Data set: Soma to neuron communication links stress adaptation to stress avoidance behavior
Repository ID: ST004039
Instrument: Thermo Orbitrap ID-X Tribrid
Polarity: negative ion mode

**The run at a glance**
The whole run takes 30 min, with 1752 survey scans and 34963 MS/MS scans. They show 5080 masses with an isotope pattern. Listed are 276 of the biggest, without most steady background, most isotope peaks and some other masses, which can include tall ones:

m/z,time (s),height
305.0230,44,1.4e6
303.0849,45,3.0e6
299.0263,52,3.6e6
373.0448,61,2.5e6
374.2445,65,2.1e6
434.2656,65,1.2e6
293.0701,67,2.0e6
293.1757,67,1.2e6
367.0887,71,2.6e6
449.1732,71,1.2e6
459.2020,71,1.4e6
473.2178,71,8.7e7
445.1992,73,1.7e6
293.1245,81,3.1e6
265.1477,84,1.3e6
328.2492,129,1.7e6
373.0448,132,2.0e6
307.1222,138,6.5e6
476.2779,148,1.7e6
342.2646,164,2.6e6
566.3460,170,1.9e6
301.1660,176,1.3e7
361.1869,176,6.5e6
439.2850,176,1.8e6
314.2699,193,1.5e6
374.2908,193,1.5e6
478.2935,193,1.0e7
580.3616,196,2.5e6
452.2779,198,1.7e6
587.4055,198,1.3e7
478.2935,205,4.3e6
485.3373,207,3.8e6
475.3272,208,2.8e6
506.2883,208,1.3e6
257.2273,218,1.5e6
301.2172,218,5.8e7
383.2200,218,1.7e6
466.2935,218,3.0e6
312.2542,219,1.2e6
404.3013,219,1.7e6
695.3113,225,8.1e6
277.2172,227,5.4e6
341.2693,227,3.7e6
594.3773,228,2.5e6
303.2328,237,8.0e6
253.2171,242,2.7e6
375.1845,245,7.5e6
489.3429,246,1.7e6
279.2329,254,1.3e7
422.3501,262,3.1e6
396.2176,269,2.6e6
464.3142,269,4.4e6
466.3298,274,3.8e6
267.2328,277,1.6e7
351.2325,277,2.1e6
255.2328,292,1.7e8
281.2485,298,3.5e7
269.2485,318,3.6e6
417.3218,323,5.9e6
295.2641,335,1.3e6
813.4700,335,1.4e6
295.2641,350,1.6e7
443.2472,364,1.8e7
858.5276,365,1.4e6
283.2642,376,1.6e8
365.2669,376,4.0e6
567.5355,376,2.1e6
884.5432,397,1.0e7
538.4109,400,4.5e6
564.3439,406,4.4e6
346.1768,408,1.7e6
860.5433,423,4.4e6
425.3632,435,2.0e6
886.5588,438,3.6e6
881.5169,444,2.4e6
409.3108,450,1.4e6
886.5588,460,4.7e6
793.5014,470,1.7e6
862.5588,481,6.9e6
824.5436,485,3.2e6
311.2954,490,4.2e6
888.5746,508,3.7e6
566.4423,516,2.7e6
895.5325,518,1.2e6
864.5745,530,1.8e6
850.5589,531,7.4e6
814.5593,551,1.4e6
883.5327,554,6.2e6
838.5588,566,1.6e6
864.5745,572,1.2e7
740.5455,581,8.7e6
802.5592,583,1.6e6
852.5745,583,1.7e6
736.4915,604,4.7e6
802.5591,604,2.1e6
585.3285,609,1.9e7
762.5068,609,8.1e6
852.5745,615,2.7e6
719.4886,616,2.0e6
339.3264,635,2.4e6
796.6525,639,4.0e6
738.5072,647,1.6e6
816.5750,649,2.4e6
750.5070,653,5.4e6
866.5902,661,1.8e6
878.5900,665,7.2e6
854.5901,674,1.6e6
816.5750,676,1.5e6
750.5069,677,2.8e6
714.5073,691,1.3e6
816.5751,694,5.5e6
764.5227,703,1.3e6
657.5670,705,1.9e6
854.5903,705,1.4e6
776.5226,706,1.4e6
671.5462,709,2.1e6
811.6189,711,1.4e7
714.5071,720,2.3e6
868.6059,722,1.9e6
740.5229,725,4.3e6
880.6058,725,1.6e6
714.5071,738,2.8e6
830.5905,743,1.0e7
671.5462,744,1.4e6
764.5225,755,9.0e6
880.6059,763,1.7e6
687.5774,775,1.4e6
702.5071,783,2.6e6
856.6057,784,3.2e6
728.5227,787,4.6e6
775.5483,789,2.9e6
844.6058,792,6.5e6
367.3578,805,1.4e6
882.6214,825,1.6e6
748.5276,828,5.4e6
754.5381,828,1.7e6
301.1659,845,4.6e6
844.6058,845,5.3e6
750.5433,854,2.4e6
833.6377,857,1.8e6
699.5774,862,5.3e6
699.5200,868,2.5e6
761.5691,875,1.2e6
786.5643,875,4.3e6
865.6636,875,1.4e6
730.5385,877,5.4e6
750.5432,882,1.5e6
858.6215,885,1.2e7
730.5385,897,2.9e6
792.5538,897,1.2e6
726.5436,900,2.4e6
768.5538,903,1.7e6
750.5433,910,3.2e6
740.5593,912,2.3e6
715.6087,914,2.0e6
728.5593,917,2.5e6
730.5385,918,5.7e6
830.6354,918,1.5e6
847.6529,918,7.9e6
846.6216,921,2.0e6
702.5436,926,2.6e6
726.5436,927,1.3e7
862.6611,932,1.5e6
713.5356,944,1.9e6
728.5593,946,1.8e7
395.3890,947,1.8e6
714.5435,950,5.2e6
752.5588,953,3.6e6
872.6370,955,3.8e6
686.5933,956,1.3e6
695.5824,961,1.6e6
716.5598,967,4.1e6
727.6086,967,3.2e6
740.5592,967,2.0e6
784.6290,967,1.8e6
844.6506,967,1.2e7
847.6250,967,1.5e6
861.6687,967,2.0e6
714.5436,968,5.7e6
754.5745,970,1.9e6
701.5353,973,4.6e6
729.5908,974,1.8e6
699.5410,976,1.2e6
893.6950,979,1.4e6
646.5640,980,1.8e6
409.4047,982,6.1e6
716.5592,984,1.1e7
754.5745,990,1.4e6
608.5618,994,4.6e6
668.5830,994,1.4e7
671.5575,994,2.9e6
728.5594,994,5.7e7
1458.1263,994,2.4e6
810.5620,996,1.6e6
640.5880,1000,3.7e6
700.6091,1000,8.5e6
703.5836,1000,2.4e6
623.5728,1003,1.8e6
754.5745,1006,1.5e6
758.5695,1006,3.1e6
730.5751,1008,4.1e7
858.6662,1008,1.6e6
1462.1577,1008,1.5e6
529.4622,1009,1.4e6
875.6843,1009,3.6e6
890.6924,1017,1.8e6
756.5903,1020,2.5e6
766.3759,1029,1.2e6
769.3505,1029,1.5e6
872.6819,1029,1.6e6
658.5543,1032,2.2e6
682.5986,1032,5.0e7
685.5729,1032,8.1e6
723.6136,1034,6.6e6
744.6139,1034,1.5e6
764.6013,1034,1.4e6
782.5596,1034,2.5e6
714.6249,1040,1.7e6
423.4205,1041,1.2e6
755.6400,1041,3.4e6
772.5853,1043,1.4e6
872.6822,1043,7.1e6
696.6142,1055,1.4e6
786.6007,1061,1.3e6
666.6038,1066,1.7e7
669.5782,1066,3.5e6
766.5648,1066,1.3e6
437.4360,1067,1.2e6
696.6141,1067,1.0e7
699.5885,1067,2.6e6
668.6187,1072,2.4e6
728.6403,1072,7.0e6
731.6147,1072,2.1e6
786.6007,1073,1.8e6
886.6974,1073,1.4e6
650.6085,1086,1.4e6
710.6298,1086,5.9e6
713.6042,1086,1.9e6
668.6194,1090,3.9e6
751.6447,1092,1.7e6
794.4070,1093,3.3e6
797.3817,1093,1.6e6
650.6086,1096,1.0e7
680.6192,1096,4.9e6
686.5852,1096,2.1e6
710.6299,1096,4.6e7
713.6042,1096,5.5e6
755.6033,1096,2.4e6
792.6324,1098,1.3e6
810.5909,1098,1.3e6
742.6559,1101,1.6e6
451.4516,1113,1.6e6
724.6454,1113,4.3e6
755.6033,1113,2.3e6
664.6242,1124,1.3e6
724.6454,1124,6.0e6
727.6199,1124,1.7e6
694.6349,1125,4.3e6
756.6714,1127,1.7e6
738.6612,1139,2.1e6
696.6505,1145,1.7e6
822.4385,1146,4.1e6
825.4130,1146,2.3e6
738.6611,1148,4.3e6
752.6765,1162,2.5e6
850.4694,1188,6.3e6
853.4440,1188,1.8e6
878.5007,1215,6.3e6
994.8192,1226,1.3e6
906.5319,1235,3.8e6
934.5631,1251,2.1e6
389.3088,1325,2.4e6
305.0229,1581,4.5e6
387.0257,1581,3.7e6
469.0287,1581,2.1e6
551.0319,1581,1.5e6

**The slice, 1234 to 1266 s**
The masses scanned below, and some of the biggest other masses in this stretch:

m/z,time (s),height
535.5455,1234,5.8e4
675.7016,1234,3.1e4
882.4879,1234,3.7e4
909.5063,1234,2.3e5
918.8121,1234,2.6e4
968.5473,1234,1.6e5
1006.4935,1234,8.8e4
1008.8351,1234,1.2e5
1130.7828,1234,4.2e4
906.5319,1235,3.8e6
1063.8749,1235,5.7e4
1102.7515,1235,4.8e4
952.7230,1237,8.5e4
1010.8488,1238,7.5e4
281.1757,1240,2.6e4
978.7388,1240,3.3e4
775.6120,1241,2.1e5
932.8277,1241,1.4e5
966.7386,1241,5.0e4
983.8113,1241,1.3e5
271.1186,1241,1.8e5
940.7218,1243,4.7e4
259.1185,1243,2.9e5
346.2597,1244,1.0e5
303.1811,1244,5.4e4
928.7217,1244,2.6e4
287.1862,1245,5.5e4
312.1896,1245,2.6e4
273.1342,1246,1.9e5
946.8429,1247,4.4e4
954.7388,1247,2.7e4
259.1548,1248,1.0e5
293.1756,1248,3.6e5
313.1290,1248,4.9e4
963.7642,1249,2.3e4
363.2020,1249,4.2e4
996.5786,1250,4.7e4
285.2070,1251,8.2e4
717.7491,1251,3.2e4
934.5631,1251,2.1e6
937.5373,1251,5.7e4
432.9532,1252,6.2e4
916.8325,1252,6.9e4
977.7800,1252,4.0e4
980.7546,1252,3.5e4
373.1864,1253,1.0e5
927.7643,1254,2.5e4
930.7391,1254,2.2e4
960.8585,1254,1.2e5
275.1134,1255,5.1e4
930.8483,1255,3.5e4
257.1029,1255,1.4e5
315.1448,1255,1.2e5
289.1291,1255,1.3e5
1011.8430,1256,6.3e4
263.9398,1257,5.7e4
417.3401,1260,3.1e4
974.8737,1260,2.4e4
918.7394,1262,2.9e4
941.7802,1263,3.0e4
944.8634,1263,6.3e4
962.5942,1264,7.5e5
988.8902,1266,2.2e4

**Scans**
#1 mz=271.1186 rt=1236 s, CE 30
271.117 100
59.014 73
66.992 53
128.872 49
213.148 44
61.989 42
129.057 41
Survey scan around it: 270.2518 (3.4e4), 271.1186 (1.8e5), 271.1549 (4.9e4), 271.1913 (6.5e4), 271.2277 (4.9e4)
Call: Tentative composition C13H19O6-. A better scan would help confirm this. The spectrum may be mixed.

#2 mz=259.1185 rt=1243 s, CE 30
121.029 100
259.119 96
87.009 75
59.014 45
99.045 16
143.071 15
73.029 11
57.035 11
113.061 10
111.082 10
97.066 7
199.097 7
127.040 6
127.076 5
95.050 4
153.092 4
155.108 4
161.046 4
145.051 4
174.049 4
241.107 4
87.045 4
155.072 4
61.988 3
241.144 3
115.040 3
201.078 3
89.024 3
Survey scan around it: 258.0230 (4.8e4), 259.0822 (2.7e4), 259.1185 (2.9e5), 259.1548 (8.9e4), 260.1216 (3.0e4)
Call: The ion is C12H19O6-. Confidence 0.97.
Annotated peaks: 259.119 = C12H19O6- precursor; 199.097 = C10H15O4- loss of C2H4O2; 161.046 = C6H9O5- loss of C6H10O; 155.108 = C9H15O2-; 153.092 = C9H13O2-; 145.051 = C6H9O4-; 143.071 = C7H11O3-; 127.076 = C7H11O2-; 127.040 = C6H7O3-; 121.029 = C7H5O2-; 113.061 = C6H9O2-; 111.082 = C7H11O-; 99.045 = C5H7O2-; 97.066 = C6H9O-; 95.050 = C6H7O-; 87.009 = C3H3O3-; 73.029 = C3H5O2-; 59.014 = C2H3O2-; 57.035 = C3H5O-

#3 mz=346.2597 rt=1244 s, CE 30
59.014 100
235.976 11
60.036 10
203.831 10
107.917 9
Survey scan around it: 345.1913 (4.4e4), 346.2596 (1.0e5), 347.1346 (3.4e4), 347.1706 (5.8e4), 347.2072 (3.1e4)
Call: The ion is C18H36NO5-. Confidence 0.95.
Annotated peaks: 59.014 = C2H3O2-

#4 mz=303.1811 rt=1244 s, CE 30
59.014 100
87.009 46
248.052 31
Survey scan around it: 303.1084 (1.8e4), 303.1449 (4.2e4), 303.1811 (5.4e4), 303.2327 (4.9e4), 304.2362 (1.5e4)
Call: The ion is C15H27O6-. Confidence 0.93.
Annotated peaks: 87.009 = C3H3O3-; 59.014 = C2H3O2-

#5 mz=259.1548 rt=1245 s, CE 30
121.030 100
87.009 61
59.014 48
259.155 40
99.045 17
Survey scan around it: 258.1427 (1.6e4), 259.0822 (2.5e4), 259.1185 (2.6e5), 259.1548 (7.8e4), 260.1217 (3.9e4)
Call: The ion is C13H23O5-. Confidence 0.99.
Annotated peaks: 259.155 = C13H23O5- precursor; 121.030 = C7H5O2-; 99.045 = C5H7O2-; 87.009 = C3H3O3-; 59.014 = C2H3O2-

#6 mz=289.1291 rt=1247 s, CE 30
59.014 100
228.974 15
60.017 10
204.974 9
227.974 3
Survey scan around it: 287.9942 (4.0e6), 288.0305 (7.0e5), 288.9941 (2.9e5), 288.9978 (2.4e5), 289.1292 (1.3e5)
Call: The ion is C13H21O7-. This ion alone may not settle the call. Confidence 0.90.
Annotated peaks: 59.014 = C2H3O2-

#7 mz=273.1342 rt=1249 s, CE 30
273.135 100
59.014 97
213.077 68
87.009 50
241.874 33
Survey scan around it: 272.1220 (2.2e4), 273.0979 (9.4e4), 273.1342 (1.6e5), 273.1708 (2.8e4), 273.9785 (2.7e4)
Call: The ion is C13H21O6-. Confidence 0.92.
Annotated peaks: 273.135 = C13H21O6- precursor; 213.077 = C10H13O5- loss of C3H8O; 87.009 = C3H3O3-; 59.014 = C2H3O2-

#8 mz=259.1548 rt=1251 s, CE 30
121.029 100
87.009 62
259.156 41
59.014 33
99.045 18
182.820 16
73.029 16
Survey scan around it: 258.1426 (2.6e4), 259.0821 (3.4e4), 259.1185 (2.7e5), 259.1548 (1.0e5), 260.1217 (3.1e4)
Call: The ion is C13H23O5-. Confidence 1.00.
Annotated peaks: 259.156 = C13H23O5- precursor; 121.029 = C7H5O2-; 99.045 = C5H7O2-; 87.009 = C3H3O3-; 73.029 = C3H5O2-; 59.014 = C2H3O2-

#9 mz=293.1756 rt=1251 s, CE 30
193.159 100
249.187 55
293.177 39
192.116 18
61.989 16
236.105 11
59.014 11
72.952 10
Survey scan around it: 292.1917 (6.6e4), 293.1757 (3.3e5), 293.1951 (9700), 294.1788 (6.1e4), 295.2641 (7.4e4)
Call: The ion is C17H25O4-. Confidence 0.99.
Annotated peaks: 293.177 = C17H25O4- precursor; 249.187 = C16H25O2- loss of CO2; 236.105 = C13H16O4-•; 193.159 = C13H21O-; 192.116 = C12H16O2-•; 59.014 = C2H3O2-

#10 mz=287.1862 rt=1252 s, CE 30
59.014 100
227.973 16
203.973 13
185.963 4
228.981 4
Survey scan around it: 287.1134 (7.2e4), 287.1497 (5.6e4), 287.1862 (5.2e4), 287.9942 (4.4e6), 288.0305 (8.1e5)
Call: The ion is C15H27O5-. This ion alone may not settle the call. Confidence 0.90.
Annotated peaks: 59.014 = C2H3O2-

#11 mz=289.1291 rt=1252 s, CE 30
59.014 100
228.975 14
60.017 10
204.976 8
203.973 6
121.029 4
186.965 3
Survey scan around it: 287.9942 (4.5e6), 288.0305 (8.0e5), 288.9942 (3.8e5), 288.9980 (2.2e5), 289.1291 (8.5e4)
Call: The ion is C13H21O7-. This ion alone may not settle the call. Confidence 0.92.
Annotated peaks: 121.029 = C7H5O2-; 59.014 = C2H3O2-

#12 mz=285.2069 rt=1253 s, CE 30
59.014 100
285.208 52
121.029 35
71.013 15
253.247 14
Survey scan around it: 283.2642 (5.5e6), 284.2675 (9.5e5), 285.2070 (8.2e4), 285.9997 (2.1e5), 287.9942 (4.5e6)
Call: The ion is C16H29O4-. Confidence 0.99.
Annotated peaks: 285.208 = C16H29O4- precursor; 121.029 = C7H5O2-; 71.013 = C3H3O2-; 59.014 = C2H3O2-

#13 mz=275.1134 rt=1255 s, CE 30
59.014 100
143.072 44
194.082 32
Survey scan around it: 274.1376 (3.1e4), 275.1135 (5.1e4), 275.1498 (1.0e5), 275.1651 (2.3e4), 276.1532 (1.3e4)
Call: The ion is C12H19O7-. Confidence 0.93.
Annotated peaks: 143.072 = C7H11O3-; 59.014 = C2H3O2-

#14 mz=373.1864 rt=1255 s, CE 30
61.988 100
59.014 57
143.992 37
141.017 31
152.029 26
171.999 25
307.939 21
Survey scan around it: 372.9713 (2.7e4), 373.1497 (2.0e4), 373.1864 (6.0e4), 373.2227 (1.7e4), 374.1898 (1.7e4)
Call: Tentative composition C18H29O8-. A better scan would help confirm this. Some main peaks are unassigned, so the spectrum may be mixed. The spectrum may be mixed.

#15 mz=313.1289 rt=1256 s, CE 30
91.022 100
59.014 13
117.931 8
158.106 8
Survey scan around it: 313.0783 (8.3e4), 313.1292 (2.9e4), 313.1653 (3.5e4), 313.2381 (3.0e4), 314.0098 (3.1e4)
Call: Tentative composition C15H21O7-. This ion alone may not settle the call. Some main peaks are unassigned, so the spectrum may be mixed. The spectrum may be mixed.

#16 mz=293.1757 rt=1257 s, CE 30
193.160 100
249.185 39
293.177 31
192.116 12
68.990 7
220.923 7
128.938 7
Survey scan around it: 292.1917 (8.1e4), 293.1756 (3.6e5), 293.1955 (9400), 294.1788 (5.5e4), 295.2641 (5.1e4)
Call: C17H25O4-; most likely C17H26O4 as [M-H]-. No structure assigned. Confidence 0.81.
Annotated peaks: 293.177 = C17H25O4- precursor; 249.185 = C16H25O2- loss of CO2; 193.160 = C13H21O-; 192.116 = C12H16O2-•

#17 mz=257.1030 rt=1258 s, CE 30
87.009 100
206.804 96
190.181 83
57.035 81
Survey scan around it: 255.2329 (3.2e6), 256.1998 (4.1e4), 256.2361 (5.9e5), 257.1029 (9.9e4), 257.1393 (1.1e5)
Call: Tentative composition C12H17O6-. Confidence 0.85. The spectrum may be mixed.
Annotated peaks: 87.009 = C3H3O3-; 57.035 = C3H5O-

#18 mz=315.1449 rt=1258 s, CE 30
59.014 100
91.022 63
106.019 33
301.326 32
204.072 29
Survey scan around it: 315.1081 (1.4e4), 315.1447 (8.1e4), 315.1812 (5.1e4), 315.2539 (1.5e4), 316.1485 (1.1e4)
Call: Tentative composition C15H23O7-. A better scan would help confirm this. Some main peaks are unassigned, so the spectrum may be mixed. The spectrum may be mixed.

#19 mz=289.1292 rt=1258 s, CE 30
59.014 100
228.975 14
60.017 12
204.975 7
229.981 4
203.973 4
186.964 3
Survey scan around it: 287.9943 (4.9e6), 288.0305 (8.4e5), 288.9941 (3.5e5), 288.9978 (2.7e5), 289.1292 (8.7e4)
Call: Tentative composition C13H21O7-. This ion alone may not settle the call. Confidence 0.87. The spectrum may be mixed.
Annotated peaks: 59.014 = C2H3O2-

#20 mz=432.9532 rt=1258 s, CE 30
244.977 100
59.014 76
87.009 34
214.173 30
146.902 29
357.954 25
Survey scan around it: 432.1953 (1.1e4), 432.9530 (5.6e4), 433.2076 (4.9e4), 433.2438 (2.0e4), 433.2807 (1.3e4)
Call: Reads as inorganic or metal-containing ion. A better scan would help confirm this. Confidence 0.78. The spectrum may be mixed.

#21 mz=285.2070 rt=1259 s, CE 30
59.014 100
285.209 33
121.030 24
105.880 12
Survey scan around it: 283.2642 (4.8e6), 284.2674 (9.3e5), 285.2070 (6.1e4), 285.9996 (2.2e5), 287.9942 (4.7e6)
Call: The ion is C16H29O4-. Confidence 0.95.
Annotated peaks: 285.209 = C16H29O4- precursor; 121.030 = C7H5O2-; 59.014 = C2H3O2-

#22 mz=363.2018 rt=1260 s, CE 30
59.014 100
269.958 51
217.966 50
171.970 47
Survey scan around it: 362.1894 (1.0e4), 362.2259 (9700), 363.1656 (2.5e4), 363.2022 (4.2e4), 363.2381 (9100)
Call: Tentative composition C17H31O8-. A better scan would help confirm this. Some main peaks are unassigned, so the spectrum may be mixed.

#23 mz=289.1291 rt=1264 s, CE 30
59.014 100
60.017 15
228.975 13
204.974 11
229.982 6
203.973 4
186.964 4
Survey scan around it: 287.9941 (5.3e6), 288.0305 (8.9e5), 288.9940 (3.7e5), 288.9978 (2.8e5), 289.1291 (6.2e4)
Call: The ion is C13H21O7-. This ion alone may not settle the call. Confidence 0.93.
Annotated peaks: 59.014 = C2H3O2-

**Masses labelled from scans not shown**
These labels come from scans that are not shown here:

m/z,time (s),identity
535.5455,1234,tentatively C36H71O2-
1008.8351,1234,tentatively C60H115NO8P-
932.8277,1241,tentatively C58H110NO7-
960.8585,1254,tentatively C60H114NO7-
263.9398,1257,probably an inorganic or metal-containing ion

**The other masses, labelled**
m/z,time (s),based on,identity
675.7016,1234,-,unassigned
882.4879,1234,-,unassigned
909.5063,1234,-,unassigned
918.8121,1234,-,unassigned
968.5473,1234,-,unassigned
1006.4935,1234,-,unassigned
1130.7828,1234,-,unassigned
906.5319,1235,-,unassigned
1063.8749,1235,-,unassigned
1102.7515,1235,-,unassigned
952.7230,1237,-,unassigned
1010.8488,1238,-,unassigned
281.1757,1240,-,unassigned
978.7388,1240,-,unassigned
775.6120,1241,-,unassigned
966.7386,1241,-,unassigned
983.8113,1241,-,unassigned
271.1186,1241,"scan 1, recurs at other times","tentatively C13H19O6- (the spectrum may be mixed) (perhaps background, or a peak's tail)"
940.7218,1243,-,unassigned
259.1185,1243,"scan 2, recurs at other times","C12H19O6- (perhaps background, or a peak's tail)"
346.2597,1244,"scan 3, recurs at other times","C18H36NO5- (perhaps background, or a peak's tail)"
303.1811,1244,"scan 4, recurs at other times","C15H27O6- (perhaps background, or a peak's tail)"
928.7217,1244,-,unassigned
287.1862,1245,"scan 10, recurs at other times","probably C15H27O5- (perhaps background, or a peak's tail)"
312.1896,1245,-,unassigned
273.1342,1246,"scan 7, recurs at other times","C13H21O6- (perhaps background, or a peak's tail)"
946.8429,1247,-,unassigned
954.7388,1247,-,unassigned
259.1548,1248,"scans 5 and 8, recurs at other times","C13H23O5- (perhaps background, or a peak's tail)"
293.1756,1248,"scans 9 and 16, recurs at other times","probably C17H26O4 [M-H]- (perhaps background, or a peak's tail)"
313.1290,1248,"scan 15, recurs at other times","tentatively C15H21O7- (the spectrum may be mixed) (perhaps background, or a peak's tail)"
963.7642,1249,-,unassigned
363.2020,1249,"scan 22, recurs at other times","tentatively C17H31O8- (the spectrum may be mixed) (perhaps background, or a peak's tail)"
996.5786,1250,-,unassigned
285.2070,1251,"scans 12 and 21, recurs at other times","C16H29O4- (perhaps background, or a peak's tail)"
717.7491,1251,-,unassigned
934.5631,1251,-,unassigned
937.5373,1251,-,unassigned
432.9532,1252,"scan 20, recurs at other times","probably an inorganic or metal-containing ion (perhaps background, or a peak's tail)"
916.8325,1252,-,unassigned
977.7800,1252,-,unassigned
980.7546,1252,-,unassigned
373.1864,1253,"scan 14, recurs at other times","tentatively C18H29O8- (the spectrum may be mixed) (perhaps background, or a peak's tail)"
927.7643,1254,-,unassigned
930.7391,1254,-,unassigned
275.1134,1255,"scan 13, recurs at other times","C12H19O7- (perhaps background, or a peak's tail)"
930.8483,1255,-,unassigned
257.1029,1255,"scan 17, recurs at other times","tentatively C12H17O6- (the spectrum may be mixed) (perhaps background, or a peak's tail)"
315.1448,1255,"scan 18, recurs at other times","tentatively C15H23O7- (the spectrum may be mixed) (perhaps background, or a peak's tail)"
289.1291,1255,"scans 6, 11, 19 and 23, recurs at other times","probably C13H21O7- (perhaps background, or a peak's tail)"
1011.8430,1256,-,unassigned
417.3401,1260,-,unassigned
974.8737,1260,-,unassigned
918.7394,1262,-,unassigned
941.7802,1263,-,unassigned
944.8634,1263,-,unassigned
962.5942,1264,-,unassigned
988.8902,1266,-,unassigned